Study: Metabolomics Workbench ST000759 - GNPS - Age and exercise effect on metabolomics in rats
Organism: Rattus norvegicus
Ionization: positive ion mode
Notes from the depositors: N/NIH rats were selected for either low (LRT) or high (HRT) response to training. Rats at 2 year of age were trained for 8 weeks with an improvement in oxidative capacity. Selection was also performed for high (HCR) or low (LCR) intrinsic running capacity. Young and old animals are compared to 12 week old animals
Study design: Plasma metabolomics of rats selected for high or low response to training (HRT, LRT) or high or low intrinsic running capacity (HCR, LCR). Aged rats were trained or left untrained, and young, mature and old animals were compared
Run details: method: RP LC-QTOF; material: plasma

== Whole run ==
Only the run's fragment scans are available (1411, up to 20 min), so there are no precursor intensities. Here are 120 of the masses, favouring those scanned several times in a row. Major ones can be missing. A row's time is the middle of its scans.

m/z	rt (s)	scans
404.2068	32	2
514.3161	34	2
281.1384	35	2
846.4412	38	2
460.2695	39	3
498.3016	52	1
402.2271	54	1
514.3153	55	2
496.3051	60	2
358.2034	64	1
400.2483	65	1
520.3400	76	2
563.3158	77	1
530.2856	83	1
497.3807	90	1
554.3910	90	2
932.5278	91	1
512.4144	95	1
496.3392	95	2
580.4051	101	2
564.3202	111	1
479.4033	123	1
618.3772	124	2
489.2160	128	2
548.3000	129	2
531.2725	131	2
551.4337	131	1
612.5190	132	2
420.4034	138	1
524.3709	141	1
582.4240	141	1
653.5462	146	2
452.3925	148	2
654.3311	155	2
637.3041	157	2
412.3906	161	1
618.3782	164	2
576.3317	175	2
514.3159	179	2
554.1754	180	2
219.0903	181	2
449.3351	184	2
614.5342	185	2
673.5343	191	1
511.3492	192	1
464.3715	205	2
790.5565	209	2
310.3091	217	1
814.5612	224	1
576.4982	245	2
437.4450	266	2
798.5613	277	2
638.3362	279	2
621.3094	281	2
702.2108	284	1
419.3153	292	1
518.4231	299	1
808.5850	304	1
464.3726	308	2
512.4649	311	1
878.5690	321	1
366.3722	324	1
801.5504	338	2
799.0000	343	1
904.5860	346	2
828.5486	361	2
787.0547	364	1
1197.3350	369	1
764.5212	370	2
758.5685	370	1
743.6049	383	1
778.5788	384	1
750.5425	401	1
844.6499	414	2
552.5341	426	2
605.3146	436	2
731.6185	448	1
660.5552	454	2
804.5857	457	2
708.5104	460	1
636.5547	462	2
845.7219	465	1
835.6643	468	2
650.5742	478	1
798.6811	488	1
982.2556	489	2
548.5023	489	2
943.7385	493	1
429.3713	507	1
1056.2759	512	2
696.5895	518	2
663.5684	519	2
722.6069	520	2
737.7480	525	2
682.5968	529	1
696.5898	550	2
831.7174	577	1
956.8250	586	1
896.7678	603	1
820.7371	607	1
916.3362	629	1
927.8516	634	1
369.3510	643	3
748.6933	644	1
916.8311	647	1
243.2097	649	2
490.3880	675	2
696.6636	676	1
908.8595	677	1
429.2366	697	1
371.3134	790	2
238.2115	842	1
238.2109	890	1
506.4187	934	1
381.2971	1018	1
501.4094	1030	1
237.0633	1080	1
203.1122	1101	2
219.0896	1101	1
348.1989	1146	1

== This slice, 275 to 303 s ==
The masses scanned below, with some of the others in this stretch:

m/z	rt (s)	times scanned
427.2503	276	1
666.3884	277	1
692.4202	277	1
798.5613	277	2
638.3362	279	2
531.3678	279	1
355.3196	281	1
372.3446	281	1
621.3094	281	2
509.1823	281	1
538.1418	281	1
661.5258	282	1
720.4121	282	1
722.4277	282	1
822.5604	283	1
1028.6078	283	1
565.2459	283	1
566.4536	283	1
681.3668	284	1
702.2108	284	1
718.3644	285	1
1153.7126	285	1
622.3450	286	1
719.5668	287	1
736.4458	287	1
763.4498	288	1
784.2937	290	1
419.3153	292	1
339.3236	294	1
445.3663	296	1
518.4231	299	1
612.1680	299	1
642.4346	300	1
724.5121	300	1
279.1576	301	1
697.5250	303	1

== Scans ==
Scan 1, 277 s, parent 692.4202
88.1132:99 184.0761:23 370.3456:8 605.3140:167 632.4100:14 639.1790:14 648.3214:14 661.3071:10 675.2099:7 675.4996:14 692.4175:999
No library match. Candidate ion formulas, none certain: C34H62NO13+, score 0.11. Small ions: 88.1132 C5H14N+.

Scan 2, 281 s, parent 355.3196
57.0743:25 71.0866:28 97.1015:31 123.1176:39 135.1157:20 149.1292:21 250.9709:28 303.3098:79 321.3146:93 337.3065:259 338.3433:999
Composition C22H43O3+; not identified further. This ion alone may not settle the call. Some main peaks are unassigned, so the spectrum may be mixed.

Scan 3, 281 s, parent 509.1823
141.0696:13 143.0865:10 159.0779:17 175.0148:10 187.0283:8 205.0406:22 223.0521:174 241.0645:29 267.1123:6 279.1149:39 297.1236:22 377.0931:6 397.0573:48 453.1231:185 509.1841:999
Likely metal adduct ion. Confidence 0.66.

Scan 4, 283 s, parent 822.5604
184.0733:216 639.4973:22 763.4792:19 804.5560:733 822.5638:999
Probably PC 38:6;O, C46H80NO9P, as [M+H]+. Confidence 0.83.
Annotated peaks: 184.0733: C5H15NO4P+; 804.5560: C46H79NO8P+; 822.5638: C46H81NO9P+ (precursor)

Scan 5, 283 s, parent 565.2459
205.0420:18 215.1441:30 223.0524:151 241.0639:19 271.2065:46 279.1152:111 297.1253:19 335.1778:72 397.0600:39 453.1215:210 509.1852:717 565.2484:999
Tentative composition C29H43O7P2+. Confidence 0.58.
Annotated peaks: 215.1441: C15H19O+; 223.0524: C11H12O3P+; 271.2065: C19H27O+; 279.1152: C15H20O3P+; 397.0600: C17H19O7P2+; 453.1215: C21H27O7P2+; 509.1852: C25H35O7P2+; 565.2484: C29H43O7P2+ (precursor)

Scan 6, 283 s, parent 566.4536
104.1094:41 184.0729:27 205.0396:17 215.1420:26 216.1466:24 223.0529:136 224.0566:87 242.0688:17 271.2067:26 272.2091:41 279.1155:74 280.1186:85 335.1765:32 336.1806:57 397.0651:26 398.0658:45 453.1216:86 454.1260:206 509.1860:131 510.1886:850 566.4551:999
Tentative composition C30H65NO6P+.

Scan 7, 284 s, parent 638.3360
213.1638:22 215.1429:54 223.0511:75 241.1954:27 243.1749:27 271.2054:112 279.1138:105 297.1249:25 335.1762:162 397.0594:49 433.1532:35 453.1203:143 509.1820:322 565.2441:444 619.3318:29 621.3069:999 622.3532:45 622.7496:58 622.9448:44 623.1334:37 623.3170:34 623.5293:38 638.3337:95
Tentative composition C33H54NO7P2+. This ion alone may not settle the call.

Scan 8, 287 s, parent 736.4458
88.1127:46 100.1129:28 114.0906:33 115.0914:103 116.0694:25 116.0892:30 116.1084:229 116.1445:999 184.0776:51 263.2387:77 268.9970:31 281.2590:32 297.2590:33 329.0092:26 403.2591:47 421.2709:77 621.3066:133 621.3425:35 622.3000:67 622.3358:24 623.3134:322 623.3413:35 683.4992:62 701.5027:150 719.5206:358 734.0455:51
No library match. Formula: undetermined. Small ions: 116.1445 C7H18N+, 116.1084 C6H14NO+.

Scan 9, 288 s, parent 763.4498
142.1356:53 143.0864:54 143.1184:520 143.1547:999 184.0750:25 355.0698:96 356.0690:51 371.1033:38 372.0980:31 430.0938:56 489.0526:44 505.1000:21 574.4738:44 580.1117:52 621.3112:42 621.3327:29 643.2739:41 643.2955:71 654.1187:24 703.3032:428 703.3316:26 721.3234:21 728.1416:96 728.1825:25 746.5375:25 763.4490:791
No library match. Formula: undetermined. Small ions: 143.1547 C8H19N2+, 143.0864 C11H11+.

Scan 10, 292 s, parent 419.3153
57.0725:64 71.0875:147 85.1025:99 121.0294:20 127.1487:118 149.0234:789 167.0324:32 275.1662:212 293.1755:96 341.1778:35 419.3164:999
Likely Diisononyl phthalate, CC(C)CCCCCCOC(=O)c1ccccc1C(=O)OCCCCCCC(C)C or a close isomer (C26H42O4, [M+H]+). Confidence 0.76. Likely class: Benzene and substituted derivatives.
Annotated peaks: 85.1025: C6H13+; 127.1487: C9H19+; 149.0234: C8H5O3+; 275.1662: C17H23O3+; 293.1755: C17H25O4+; 419.3164: C26H43O4+ (precursor)

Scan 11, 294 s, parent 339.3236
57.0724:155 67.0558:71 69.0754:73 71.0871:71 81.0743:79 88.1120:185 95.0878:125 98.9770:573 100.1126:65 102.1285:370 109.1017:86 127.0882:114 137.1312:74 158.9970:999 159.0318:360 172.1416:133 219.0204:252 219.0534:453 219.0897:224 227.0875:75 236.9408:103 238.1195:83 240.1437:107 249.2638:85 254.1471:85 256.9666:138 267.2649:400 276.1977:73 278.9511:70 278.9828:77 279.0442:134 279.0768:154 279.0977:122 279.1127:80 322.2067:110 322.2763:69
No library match. Formula: undetermined. Small ions: 109.1017 C8H13+, 102.1285 C6H16N+, 100.1126 C6H14N+, 88.1120 C5H14N+.

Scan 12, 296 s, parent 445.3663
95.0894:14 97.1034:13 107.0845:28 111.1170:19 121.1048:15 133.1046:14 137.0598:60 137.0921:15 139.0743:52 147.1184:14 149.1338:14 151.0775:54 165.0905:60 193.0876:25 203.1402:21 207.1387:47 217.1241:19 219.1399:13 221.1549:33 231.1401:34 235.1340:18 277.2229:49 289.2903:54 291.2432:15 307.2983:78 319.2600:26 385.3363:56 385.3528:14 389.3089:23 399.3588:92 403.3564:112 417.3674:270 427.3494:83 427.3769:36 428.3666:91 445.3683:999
Composition C29H49O3+; not identified further. A better scan would help confirm this.

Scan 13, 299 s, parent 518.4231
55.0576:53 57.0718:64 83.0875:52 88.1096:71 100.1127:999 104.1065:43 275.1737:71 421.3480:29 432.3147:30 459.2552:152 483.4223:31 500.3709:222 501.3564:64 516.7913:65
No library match. Candidate ion formulas, none certain: C29H60NO4S+, score 0.09. Small ions: 100.1127 C6H14N+.

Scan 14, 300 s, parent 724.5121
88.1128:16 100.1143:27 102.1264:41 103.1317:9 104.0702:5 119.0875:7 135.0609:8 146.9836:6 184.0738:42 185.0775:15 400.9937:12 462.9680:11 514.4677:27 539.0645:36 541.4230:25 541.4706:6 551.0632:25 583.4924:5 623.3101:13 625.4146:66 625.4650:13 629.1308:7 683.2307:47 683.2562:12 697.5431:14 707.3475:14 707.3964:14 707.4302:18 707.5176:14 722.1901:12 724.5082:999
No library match. Formula: undetermined. Small ions: 104.0702 C4H10NO2+, 88.1128 C5H14N+.

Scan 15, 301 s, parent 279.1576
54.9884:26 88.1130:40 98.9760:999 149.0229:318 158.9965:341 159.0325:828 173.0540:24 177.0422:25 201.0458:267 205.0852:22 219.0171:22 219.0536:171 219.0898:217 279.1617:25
Likely calcium adduct ion: CaC10H27N2O4+. Confidence 0.73.

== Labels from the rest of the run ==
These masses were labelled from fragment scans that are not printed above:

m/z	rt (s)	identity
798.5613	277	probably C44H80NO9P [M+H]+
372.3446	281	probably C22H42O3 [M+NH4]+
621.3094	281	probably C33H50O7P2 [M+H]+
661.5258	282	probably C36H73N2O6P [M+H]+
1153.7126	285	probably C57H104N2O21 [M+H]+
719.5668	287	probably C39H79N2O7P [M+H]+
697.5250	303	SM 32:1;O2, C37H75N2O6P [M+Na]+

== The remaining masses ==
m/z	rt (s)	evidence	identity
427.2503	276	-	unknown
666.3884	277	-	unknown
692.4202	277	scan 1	unknown
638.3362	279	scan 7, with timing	probably [M+NH4]+ of the molecule that gives 621.3094 (C33H50O7P2)
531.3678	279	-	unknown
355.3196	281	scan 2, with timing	probably [M+H]+ of the molecule that gives 372.3446 (C22H42O3)
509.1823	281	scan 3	probably a metal adduct ion
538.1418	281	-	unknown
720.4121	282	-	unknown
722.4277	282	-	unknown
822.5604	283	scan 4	likely PC 38:6;O, C46H80NO9P [M+H]+
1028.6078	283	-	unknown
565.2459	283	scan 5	tentatively C29H43O7P2+
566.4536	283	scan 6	tentatively C30H65NO6P+
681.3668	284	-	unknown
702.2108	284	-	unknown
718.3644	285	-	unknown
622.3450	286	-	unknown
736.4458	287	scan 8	unknown
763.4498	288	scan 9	unknown
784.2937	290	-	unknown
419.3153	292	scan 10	likely Diisononyl phthalate or an isomer, C26H42O4 [M+H]+, usually a lab contaminant
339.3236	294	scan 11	unknown
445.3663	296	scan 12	probably C29H49O3+
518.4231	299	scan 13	unknown
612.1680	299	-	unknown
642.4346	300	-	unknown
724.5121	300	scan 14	unknown
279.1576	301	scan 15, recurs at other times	probably a calcium adduct ion (perhaps background, or a peak's tail)

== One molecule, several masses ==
- At 281 s, 2 masses probably come from one molecule, C22H42O3: 372.3446 [M+NH4]+ and 355.3196 [M+H]+.
- At 281 s, 2 masses probably come from one molecule, C33H50O7P2: 621.3094 [M+H]+ and 638.3362 [M+NH4]+.